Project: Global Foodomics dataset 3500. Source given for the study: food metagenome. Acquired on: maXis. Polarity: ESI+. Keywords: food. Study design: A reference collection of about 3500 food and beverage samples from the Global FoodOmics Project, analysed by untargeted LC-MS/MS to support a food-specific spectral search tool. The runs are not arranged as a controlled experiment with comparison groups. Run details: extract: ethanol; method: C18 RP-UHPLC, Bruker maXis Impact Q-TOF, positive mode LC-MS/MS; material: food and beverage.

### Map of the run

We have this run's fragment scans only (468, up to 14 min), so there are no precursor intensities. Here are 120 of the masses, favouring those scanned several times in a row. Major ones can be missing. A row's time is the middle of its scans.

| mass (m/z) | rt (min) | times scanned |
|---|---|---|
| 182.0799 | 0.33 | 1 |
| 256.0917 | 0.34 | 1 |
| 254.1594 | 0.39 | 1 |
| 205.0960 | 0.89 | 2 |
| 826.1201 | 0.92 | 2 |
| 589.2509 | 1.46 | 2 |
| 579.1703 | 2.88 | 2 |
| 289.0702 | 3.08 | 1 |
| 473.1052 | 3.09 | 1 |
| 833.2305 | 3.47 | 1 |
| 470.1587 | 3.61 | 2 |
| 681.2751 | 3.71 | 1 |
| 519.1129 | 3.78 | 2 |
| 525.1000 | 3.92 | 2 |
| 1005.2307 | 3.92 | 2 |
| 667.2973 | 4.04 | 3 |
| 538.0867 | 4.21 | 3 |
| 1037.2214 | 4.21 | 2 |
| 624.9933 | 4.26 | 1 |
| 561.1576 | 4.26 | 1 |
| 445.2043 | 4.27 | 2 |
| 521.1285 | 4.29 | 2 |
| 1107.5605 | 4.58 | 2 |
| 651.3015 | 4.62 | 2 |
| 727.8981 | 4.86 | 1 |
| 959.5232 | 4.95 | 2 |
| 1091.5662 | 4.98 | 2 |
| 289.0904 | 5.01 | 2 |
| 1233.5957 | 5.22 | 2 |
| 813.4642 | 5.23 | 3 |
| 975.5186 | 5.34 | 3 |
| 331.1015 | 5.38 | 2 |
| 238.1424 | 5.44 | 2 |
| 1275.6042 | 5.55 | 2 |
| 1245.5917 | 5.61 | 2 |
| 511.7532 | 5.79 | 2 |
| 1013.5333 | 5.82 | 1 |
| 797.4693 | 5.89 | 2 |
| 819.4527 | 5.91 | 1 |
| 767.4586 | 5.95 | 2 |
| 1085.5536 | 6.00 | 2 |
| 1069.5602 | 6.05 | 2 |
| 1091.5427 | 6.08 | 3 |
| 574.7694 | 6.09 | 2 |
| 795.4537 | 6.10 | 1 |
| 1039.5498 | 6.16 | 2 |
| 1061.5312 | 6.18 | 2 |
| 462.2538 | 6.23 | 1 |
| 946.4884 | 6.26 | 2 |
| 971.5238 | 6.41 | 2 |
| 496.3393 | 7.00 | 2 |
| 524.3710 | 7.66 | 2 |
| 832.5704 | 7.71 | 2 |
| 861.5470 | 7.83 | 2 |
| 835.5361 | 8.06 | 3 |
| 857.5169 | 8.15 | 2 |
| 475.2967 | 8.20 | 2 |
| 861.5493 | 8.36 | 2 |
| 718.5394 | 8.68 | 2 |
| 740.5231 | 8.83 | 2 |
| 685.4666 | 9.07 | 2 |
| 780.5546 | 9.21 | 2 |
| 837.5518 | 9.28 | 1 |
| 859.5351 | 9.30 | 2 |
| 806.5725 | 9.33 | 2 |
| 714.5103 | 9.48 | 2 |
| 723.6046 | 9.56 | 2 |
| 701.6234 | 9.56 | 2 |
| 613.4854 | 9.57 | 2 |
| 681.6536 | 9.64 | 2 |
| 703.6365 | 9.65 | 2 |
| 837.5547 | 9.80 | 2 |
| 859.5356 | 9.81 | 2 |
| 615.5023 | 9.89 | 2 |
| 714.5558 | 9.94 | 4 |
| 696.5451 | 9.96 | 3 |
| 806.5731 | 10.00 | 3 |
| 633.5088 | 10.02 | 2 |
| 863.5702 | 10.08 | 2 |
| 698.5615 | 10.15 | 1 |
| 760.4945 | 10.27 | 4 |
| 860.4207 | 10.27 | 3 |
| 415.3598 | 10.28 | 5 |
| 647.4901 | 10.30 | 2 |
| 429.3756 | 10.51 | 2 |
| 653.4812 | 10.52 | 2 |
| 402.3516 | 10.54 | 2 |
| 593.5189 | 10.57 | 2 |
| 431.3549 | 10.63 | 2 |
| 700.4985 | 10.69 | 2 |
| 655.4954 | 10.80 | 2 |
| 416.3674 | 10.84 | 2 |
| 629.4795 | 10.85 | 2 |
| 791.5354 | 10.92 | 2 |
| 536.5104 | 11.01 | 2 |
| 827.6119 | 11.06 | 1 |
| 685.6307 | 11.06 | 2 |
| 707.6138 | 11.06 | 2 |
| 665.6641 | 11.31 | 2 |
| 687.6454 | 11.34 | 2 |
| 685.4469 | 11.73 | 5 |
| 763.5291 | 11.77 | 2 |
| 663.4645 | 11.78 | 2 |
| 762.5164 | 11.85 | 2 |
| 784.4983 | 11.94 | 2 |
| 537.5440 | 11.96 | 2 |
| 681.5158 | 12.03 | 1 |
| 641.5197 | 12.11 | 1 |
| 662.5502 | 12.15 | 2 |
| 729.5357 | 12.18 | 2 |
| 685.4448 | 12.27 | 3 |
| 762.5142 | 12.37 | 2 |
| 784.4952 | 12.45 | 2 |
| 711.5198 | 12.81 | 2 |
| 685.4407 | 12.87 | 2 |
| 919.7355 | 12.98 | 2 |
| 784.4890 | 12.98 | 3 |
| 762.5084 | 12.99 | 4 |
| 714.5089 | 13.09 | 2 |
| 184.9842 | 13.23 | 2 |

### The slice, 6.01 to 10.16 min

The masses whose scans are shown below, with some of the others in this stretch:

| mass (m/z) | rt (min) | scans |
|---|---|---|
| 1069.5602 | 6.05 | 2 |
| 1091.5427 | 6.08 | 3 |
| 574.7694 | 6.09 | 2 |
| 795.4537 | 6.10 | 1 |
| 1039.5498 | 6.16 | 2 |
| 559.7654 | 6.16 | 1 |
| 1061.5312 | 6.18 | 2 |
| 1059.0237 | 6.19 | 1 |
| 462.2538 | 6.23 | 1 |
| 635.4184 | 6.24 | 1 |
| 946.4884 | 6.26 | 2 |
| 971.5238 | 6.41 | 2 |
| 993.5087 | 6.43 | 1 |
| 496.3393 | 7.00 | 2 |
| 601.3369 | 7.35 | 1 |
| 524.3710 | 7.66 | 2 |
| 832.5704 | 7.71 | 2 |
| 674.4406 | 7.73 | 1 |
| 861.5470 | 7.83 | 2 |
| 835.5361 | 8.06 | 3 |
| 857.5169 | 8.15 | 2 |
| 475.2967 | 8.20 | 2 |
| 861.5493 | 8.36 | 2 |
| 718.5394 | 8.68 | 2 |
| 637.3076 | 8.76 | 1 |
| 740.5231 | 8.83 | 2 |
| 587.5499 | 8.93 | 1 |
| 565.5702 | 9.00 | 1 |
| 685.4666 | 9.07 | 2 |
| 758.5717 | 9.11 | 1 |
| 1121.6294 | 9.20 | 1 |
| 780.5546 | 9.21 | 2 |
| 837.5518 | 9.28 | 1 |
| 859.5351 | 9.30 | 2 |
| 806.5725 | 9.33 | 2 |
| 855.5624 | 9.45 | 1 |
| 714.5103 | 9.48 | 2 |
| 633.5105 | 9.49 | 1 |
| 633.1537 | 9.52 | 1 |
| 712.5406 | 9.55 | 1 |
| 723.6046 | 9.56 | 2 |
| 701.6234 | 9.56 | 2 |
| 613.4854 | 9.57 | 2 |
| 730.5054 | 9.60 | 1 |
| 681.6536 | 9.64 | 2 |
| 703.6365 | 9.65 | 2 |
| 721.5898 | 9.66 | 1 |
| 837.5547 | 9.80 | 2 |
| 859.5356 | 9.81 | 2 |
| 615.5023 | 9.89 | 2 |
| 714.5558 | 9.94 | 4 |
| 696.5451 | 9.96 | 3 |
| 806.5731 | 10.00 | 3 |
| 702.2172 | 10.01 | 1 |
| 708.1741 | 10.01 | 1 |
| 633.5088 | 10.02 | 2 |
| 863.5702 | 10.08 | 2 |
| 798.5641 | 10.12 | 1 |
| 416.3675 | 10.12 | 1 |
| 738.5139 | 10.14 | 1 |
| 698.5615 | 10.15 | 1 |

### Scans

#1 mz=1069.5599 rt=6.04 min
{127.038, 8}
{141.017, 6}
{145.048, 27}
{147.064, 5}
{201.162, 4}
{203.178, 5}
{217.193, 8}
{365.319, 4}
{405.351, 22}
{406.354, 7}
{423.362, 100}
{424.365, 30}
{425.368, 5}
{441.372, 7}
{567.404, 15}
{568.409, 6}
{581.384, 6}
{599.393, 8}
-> [M+H]+ of C54H84O21; probably Soyasaponin bg, CC1=C(O)C(=O)CC(OC2CC(C)(C)CC3C4=CCC5C6(C)CCC(OC7OC(C(=O)O)C(O)C(O)C7OC7OC(CO)C(O)C(O)C7OC7OC(C)C(O)C(O)C7O)C(C)(CO)C6CCC5(C)C4(C)CCC23C)O1 or a near isomer.
Peak formulas, by exact mass: 441.372 C30H49O2+; 423.362 C30H47O+; 365.319 C27H41+; 217.193 C16H25+; 203.178 C15H23+; 201.162 C15H21+; 147.064 C6H11O4+; 145.048 C6H9O4+; 141.017 C6H5O4+; 127.038 C6H7O3+

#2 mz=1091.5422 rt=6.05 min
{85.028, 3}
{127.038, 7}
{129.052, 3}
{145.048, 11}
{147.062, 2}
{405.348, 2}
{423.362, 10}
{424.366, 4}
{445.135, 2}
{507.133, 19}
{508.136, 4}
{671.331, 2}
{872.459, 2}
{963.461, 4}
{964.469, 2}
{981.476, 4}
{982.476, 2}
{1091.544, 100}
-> Comes out with scan 1, and together they fit one molecule, C54H84O21, as [M+H]+ there and [M+Na]+ here. [M+Na]+ of C54H84O21; probably Soyasaponin bg, CC1=C(O)C(=O)CC(OC2CC(C)(C)CC3C4=CCC5C6(C)CCC(OC7OC(C(=O)O)C(O)C(O)C7OC7OC(CO)C(O)C(O)C7OC7OC(C)C(O)C(O)C7O)C(C)(CO)C6CCC5(C)C4(C)CCC23C)O1 or a near isomer. Likely class: Prenol lipids. This scan alone may not settle the call.
Peak formulas, by exact mass: 1091.544 C54H84NaO21+ (precursor); 423.362 C30H47O+; 145.048 C6H9O4+; 85.028 C4H5O2+

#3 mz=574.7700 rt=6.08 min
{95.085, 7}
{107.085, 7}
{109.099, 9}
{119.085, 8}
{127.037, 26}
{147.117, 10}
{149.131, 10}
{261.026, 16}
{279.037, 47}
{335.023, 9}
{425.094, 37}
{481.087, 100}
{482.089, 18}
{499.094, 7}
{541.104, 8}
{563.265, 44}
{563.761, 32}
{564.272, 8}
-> Low-mass fragments fit 147.117 C11H15+, 119.085 C9H11+.

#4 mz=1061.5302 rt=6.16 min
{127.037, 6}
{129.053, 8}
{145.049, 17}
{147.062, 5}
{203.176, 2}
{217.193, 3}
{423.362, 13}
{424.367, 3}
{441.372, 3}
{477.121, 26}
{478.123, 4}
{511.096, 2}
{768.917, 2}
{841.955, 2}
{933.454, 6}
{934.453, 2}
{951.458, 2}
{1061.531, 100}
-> [M+Na]+ of C53H82O20; probably 3-Rha(1-2)Ara(1-2)GluA-22-DDMP Soyasaponenol B (NMR), CC1=C(O)C(=O)CC(OC2CC(C)(C)CC3C4=CCC5C6(C)CCC(OC7OC(C(=O)O)C(O)C(O)C7OC7OCC(O)C(O)C7OC7OC(C)C(O)C(O)C7O)C(C)(CO)C6CCC5(C)C4(C)CCC23C)O1 or a near isomer. Likely class: Organooxygen compounds. This ion alone may not settle the call.
Peak formulas, by exact mass: 1061.531 C53H82NaO20+ (precursor); 423.362 C30H47O+; 145.049 C6H9O4+; 129.053 C6H9O3+

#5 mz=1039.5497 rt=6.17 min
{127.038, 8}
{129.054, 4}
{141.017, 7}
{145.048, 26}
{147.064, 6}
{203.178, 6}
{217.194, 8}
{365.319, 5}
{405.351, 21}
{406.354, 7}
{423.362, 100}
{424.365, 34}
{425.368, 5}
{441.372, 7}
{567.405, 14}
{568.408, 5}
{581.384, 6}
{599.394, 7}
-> Appears at about the same time as scan 4, and the two masses fit one molecule, C53H82O20, as [M+Na]+ there and [M+H]+ here. [M+H]+ of C53H82O20; probably 3-Rha(1-2)Ara(1-2)GluA-22-DDMP Soyasaponenol B (NMR), CC1=C(O)C(=O)CC(OC2CC(C)(C)CC3C4=CCC5C6(C)CCC(OC7OC(C(=O)O)C(O)C(O)C7OC7OCC(O)C(O)C7OC7OC(C)C(O)C(O)C7O)C(C)(CO)C6CCC5(C)C4(C)CCC23C)O1 or a near isomer. Likely class: Organooxygen compounds.
Peak formulas, by exact mass: 441.372 C30H49O2+; 423.362 C30H47O+; 365.319 C27H41+; 217.194 C16H25+; 203.178 C15H23+; 147.064 C6H11O4+; 145.048 C6H9O4+; 141.017 C6H5O4+; 129.054 C6H9O3+; 127.038 C6H7O3+

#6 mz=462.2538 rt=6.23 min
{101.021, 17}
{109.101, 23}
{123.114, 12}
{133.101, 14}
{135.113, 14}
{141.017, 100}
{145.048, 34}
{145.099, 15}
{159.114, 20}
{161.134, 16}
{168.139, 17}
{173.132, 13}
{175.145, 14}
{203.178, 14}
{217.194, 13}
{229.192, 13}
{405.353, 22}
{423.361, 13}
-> Tentative formulas, best first: C20H42NNaO7P+, score 0.20. Low-mass fragments fit 133.101 C10H13+, 109.101 C8H13+.

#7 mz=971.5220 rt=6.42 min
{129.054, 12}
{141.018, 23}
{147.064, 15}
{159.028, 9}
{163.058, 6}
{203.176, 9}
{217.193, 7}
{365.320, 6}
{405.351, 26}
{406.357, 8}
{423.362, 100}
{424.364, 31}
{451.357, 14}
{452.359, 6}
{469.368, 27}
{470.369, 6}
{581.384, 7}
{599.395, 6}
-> Ion C49H79O19+, likely [M+H]+ of C49H78O19; structure open.
Peak formulas, by exact mass: 469.368 C31H49O3+; 423.362 C30H47O+; 405.351 C30H45+; 365.320 C27H41+; 217.193 C16H25+; 203.176 C15H23+; 163.058 C6H11O5+; 159.028 C6H7O5+; 147.064 C6H11O4+; 141.018 C6H5O4+; 129.054 C6H9O3+

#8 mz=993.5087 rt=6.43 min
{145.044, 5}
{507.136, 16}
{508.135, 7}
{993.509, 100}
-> Elutes with scan 7, and the two masses fit one molecule, C49H78O19, as [M+H]+ there and [M+Na]+ here. That would make the ion C49H78NaO19+.

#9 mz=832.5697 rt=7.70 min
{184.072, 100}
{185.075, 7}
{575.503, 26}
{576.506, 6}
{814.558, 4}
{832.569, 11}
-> [M+H]+ of C44H82NO11P; a weak lead is CCCCCCC=CCCCCCCCC(=O)OCC(COP(=O)([O-])OCC[N+](C)(C)C)OC(=O)CCCCCCC1C(O)CC(O)C1C=CC(O)CCCCC or something close to it.
Peak formulas, by exact mass: 814.558 C44H81NO10P+ (loss of H2O); 575.503 C37H67O4+; 184.072 C5H15NO4P+

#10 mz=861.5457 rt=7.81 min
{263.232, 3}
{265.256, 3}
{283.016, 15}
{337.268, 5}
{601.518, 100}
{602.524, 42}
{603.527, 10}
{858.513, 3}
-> Ion C45H82O13P+, likely [M+H]+ of C45H81O13P; structure open.
Peak formulas, by exact mass: 601.518 C39H69O4+; 337.268 C21H37O3+; 283.016 C15H8O4P+

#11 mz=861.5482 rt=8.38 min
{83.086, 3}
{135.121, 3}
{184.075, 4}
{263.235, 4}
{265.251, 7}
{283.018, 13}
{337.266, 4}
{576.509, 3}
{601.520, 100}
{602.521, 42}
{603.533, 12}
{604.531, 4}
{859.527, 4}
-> Ion C45H82O13P+, likely [M+H]+ of C45H81O13P; structure open.
Peak formulas, by exact mass: 603.533 C39H71O4+; 601.520 C39H69O4+; 283.018 C8H12O9P+; 265.251 C18H33O+

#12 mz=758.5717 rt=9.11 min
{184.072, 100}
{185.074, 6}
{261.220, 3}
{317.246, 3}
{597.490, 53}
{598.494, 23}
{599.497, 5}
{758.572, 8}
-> Lipid PC 34:2 (C42H80NO8P, [M+H]+); chains and positions are not fixed.
Peak formulas, by exact mass: 758.572 C42H81NO8P+ (precursor); 597.490 C39H65O4+; 184.072 C5H15NO4P+

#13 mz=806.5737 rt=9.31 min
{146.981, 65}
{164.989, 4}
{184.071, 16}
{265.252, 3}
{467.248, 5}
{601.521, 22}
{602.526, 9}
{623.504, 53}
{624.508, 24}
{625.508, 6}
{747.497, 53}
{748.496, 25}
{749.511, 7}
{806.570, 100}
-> Ion formula probably C44H82NNaO8P+. Likely class: Glycerophospholipids.
Peak formulas, by exact mass: 806.570 C44H82NNaO8P+ (precursor); 749.511 C41H75NaO8P+ (loss of C3H7N); 601.521 C39H69O4+; 265.252 C18H33O+; 146.981 C2H5NaO4P+

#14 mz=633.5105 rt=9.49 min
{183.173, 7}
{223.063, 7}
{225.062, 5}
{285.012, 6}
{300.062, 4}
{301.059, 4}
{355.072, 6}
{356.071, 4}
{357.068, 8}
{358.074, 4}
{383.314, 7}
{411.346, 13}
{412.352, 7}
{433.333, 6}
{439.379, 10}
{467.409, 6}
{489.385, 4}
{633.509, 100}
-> Ion formula probably C37H70NaO6+. This scan alone may not settle the call.

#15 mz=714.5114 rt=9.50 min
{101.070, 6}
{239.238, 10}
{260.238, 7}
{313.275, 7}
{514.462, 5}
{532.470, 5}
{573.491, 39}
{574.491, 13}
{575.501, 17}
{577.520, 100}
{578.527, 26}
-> Ion C39H73NO8P+, likely [M+H]+ of C39H72NO8P; structure open.
Peak formulas, by exact mass: 577.520 C37H69O4+; 575.501 C37H67O4+; 574.491 C33H69NO4P+; 532.470 C34H62NO3+; 514.462 C34H60NO2+; 260.238 C18H30N+; 239.238 C16H31O+

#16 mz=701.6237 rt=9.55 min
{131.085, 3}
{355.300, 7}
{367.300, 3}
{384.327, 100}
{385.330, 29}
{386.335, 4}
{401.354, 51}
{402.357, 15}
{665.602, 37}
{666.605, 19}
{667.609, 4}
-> Ion formula probably C44H81N2O4+. Likely class: Fatty Acyls.
Structure candidates for C44H80N2O4 [M+H]+, most likely first: CCCCCCC(O)CCCCCCCCCCC(=O)NCc1cccc(CNC(=O)CCCCCCCCCCC(O)CCCCCC)c1 0.28; CCCCCCC(O)CCCCCCCCCCC(=O)NCc1ccc(CNC(=O)CCCCCCCCCCC(O)CCCCCC)cc1 0.17; CCCCCCCC(O)CCCCCCCCCC(=O)NCc1cccc(CNC(=O)CCCCCCCCCC(O)CCCCCCC)c1 0.03; something else 0.52
Peak formulas, by exact mass: 401.354 C26H45N2O+; 384.327 C26H42NO+; 355.300 C25H39O+

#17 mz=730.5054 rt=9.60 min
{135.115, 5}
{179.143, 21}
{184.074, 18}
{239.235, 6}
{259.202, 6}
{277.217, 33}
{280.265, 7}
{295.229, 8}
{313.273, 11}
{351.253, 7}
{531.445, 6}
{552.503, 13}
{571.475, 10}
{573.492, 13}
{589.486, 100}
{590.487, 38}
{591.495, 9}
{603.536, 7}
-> Ion formula C39H73NO9P+; adduct and structure open. Likely class: Glycerophospholipids.
Peak formulas, by exact mass: 591.495 C37H67O5+; 313.273 C19H37O3+; 277.217 C18H29O2+; 259.202 C18H27O+; 239.235 C16H31O+; 179.143 C12H19O+; 135.115 C10H15+

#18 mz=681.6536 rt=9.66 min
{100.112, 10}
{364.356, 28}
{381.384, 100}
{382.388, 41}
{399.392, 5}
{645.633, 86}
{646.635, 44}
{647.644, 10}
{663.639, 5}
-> [M+H]+ of C42H84N2O4; a weak lead is CCCCCCC(O)CCCCCCCCCCC(=O)NCCCCCCNC(=O)CCCCCCCCCCC(O)CCCCCC or something close to it. Likely class: Fatty Acyls.
Peak formulas, by exact mass: 663.639 C42H83N2O3+ (loss of H2O); 399.392 C24H51N2O2+; 381.384 C24H49N2O+; 364.356 C24H46NO+; 100.112 C6H14N+

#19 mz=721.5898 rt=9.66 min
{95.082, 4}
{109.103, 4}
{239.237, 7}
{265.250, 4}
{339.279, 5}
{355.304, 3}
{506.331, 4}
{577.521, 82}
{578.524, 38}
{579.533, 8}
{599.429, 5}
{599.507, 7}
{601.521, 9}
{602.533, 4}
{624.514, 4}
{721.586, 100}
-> Tentatively the lipid SM 34:0;O3 (C39H81N2O7P, [M+H]+). This scan alone may not settle the call.
Peak formulas, by exact mass: 721.586 C39H82N2O7P+ (precursor); 265.250 C18H33O+; 239.237 C16H31O+

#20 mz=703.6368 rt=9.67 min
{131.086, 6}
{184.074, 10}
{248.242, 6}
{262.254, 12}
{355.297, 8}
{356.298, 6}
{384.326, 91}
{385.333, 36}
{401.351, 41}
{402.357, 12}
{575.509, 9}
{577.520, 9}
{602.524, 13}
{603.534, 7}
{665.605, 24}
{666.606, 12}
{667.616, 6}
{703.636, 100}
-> Comes out with scan 18, and together they fit one molecule, C42H84N2O4, as [M+H]+ there and [M+Na]+ here. Going by this scan only: Ion formula probably C44H83N2O4+. This scan alone may not settle the call.
Structure candidates for C44H82N2O4 [M+H]+, most likely first: CCCCCCCCC=CCCCCCCCC(=O)OCC(CN1CCN(C)CC1)OC(=O)CCCCCCCC=CCCCCCCCC 0.38; something else 0.62
Peak formulas, by exact mass: 703.636 C44H83N2O4+ (precursor); 667.616 C44H79N2O2+ (loss of 2 H2O); 603.534 C39H71O4+; 577.520 C37H69O4+; 401.351 C26H45N2O+; 384.326 C26H42NO+; 355.297 C25H39O+; 262.254 C18H32N+; 131.086 C10H11+

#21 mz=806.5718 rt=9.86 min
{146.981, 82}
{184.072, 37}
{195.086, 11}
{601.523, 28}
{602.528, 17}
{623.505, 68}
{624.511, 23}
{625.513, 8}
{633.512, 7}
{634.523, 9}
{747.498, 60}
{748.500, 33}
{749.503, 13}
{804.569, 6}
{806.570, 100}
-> Ion formula probably C44H82NNaO8P+. Likely class: Glycerophospholipids.
Peak formulas, by exact mass: 146.981 C2H5NaO4P+

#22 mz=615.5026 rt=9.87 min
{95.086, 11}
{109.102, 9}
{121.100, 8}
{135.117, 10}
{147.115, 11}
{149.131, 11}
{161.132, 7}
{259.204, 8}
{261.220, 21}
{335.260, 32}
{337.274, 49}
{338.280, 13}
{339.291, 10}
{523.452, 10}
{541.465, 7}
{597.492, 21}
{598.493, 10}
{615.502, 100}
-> Losses from the precursor: H2O to 597.492. Low-mass fragments fit 135.117 C10H15+, 109.102 C8H13+, 95.086 C7H11+.

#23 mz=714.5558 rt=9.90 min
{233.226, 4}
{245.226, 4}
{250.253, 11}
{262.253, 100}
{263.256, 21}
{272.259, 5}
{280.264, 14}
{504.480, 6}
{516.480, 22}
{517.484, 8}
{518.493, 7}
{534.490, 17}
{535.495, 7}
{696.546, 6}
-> Ion formula C40H76NO9+; adduct and structure open. This ion alone may not settle the call.
Peak formulas, by exact mass: 534.490 C34H64NO3+; 518.493 C34H64NO2+; 280.264 C18H34NO+; 272.259 C16H34NO2+; 262.253 C18H32N+; 250.253 C17H32N+; 245.226 C18H29+; 233.226 C17H29+

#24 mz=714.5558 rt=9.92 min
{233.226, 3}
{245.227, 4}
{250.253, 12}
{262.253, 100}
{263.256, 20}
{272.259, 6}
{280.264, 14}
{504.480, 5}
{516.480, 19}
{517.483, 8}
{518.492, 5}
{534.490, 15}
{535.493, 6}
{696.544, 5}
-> Tentatively the lipid HexCer 34:2;O3 (C40H75NO9, [M+H]+).
Peak formulas, by exact mass: 534.490 C34H64NO3+; 518.492 C34H64NO2+; 504.480 C33H62NO2+; 280.264 C18H34NO+; 272.259 C16H34NO2+; 262.253 C18H32N+; 250.253 C17H32N+; 245.227 C18H29+

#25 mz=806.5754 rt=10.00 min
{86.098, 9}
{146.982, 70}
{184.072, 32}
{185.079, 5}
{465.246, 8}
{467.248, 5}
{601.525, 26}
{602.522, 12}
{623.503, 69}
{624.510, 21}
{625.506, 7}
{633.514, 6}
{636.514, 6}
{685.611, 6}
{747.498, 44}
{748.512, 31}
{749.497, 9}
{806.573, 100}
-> Ion formula probably C46H81NO8P+. This scan alone may not settle the call.
Peak formulas, by exact mass: 806.573 C46H81NO8P+ (precursor); 747.498 C43H72O8P+ (loss of C3H9N); 685.611 C45H81O4+; 185.079 C9H13O4+; 184.072 C5H15NO4P+; 86.098 C5H12N+

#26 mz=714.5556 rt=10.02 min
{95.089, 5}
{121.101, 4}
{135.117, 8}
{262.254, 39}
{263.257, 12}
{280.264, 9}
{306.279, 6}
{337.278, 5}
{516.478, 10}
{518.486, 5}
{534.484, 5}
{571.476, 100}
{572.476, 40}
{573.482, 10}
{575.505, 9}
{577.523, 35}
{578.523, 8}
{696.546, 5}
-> Ion C40H76NO9+, likely [M+H]+ of C40H75NO9; structure open. This scan alone may not settle the call.
Peak formulas, by exact mass: 575.505 C37H67O4+; 534.484 C34H64NO3+; 518.486 C34H64NO2+; 516.478 C34H62NO2+; 306.279 C20H36NO+; 280.264 C18H34NO+; 262.254 C18H32N+; 135.117 C10H15+; 121.101 C9H13+

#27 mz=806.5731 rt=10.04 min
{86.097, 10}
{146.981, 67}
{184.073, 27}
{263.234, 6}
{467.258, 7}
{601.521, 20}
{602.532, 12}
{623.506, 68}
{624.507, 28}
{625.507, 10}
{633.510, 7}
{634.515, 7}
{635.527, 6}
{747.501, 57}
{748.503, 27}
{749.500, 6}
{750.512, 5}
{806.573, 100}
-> Losses from the precursor: C3H9N to 747.501. Low-mass fragments fit 86.097 C5H12N+.

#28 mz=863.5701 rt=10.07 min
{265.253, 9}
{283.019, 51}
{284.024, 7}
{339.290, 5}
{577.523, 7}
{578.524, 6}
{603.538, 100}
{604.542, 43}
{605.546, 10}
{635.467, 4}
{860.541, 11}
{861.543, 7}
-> Ion C45H84O13P+, likely [M+H]+ of C45H83O13P; structure open.
Peak formulas, by exact mass: 603.538 C36H76O4P+; 577.523 C34H74O4P+; 339.290 C21H39O3+; 283.019 C8H12O9P+; 265.253 C18H33O+

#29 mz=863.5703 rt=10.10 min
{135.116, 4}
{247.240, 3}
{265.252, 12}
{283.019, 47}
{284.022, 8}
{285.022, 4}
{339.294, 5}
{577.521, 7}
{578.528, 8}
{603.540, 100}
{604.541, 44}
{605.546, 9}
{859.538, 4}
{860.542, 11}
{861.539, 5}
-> Ion C45H84O13P+, likely [M+H]+ of C45H83O13P; structure open.
Peak formulas, by exact mass: 603.540 C36H76O4P+; 577.521 C37H69O4+; 283.019 C8H12O9P+; 265.252 C18H33O+; 135.116 C10H15+

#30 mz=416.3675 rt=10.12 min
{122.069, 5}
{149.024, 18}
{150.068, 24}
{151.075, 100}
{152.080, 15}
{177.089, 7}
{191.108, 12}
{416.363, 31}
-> Tentative formulas, best first: C24H50NO4+, score 0.10.

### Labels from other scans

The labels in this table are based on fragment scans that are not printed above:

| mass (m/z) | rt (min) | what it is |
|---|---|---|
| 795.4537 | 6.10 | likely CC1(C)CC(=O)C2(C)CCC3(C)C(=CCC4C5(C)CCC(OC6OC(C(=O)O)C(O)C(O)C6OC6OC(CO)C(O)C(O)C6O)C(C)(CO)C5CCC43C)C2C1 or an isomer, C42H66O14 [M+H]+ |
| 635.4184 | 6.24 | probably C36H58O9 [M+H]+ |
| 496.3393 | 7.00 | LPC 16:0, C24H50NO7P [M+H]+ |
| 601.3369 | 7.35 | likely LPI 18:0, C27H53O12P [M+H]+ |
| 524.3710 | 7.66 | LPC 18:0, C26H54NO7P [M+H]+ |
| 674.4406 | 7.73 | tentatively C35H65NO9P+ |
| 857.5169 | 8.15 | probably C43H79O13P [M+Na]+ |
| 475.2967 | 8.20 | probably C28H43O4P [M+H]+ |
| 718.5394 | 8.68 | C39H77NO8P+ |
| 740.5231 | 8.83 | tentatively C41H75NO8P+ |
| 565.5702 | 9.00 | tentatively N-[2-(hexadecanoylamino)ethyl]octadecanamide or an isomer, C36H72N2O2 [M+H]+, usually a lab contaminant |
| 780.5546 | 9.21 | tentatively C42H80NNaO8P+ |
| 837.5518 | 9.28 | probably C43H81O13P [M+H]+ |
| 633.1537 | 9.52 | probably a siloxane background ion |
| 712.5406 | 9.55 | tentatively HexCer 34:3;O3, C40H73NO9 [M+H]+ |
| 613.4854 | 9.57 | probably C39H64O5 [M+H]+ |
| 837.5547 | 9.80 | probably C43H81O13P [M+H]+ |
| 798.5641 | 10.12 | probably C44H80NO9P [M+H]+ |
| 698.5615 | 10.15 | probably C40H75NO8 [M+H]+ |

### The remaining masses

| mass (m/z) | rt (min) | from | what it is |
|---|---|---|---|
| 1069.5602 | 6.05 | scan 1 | likely Soyasaponin bg or an isomer, C54H84O21 [M+H]+ |
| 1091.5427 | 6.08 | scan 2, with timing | probably [M+Na]+ of the molecule that gives 1069.5602 (likely Soyasaponin bg or an isomer) |
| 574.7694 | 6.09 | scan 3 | unknown |
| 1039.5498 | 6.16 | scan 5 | likely 3-Rha(1-2)Ara(1-2)GluA-22-DDMP Soyasaponenol B (NMR) or an isomer, C53H82O20 [M+H]+ |
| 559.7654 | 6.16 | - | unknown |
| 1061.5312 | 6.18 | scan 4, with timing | probably [M+Na]+ of the molecule that gives 1039.5498 (C53H82O20) |
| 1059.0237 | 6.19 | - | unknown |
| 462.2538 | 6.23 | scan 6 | unknown |
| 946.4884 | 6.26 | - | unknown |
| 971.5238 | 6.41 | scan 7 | probably C49H78O19 [M+H]+ |
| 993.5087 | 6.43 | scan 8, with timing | probably [M+Na]+ of the molecule that gives 971.5238 (C49H78O19) |
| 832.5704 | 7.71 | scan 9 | tentatively CCCCCCC=CCCCCCCCC(=O)OCC(COP(=O)([O-])OCC[N+](C)(C)C)OC(=O)CCCCCCC1C(O)CC(O)C1C=CC(O)CCCCC or an isomer, C44H82NO11P [M+H]+ |
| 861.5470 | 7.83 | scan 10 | probably C45H81O13P [M+H]+ |
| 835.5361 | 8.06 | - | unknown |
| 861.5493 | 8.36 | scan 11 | probably C45H81O13P [M+H]+ |
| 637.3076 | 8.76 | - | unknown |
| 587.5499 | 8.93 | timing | probably [M+Na]+ of the molecule that gives 565.5702 (tentatively N-[2-(hexadecanoylamino)ethyl]octadecanamide or an isomer), usually a lab contaminant |
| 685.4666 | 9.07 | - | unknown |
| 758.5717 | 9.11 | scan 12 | PC 34:2, C42H80NO8P [M+H]+ |
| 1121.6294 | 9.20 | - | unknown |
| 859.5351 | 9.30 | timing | probably [M+Na]+ of the molecule that gives 837.5518 (C43H81O13P) |
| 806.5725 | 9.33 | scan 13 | tentatively C44H82NNaO8P+ |
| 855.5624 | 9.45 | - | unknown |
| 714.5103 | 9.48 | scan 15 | probably C39H72NO8P [M+H]+ |
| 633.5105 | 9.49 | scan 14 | tentatively C37H70NaO6+ |
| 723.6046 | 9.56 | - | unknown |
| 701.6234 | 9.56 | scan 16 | tentatively C44H81N2O4+ |
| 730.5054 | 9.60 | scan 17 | C39H73NO9P+ |
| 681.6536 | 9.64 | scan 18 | tentatively CCCCCCC(O)CCCCCCCCCCC(=O)NCCCCCCNC(=O)CCCCCCCCCCC(O)CCCCCC or an isomer, C42H84N2O4 [M+H]+, usually a lab contaminant |
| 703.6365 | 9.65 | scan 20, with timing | tentatively C44H83N2O4+, though it may just be [M+Na]+ of the molecule that gives 681.6536 (C42H84N2O4), usually a lab contaminant |
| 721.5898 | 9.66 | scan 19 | tentatively SM 34:0;O3, C39H81N2O7P [M+H]+ |
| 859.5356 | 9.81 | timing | probably [M+Na]+ of the molecule that gives 837.5547 (C43H81O13P) |
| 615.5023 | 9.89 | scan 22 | unknown |
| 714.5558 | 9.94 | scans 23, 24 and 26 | tentatively HexCer 34:2;O3, C40H75NO9 [M+H]+ |
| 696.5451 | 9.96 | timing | probably [M+H-H2O]+ of the molecule that gives 714.5558 (tentatively HexCer 34:2;O3) |
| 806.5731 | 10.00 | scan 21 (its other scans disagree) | tentatively C44H82NNaO8P+ |
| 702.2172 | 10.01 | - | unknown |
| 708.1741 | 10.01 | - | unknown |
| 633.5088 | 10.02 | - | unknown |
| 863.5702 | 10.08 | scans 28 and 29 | probably C45H83O13P [M+H]+ |
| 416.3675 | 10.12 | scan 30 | unknown |
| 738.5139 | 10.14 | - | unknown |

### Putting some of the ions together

- At 6.05 min, 2 masses probably come from one molecule, likely Soyasaponin bg or an isomer (C54H84O21): 1069.5602 [M+H]+ and 1091.5427 [M+Na]+.
- At 6.16 min, 2 masses probably come from one molecule, likely 3-Rha(1-2)Ara(1-2)GluA-22-DDMP Soyasaponenol B (NMR) or an isomer (C53H82O20): 1039.5498 [M+H]+ and 1061.5312 [M+Na]+.
- At 6.41 min, 2 masses probably come from one molecule, C49H78O19: 971.5238 [M+H]+ and 993.5087 [M+Na]+.
- At 9.00 min, 2 masses probably come from one molecule, tentatively N-[2-(hexadecanoylamino)ethyl]octadecanamide or an isomer (C36H72N2O2), usually a lab contaminant: 565.5702 [M+H]+ and 587.5499 [M+Na]+.
- At 9.28 min, 2 masses probably come from one molecule, C43H81O13P: 837.5518 [M+H]+ and 859.5351 [M+Na]+.
- At 9.80 min, 2 masses probably come from one molecule, C43H81O13P: 837.5547 [M+H]+ and 859.5356 [M+Na]+.
- At 9.94 min, 2 masses probably come from one molecule, tentatively HexCer 34:2;O3 (C40H75NO9): 714.5558 [M+H]+ and 696.5451 [M+H-H2O]+.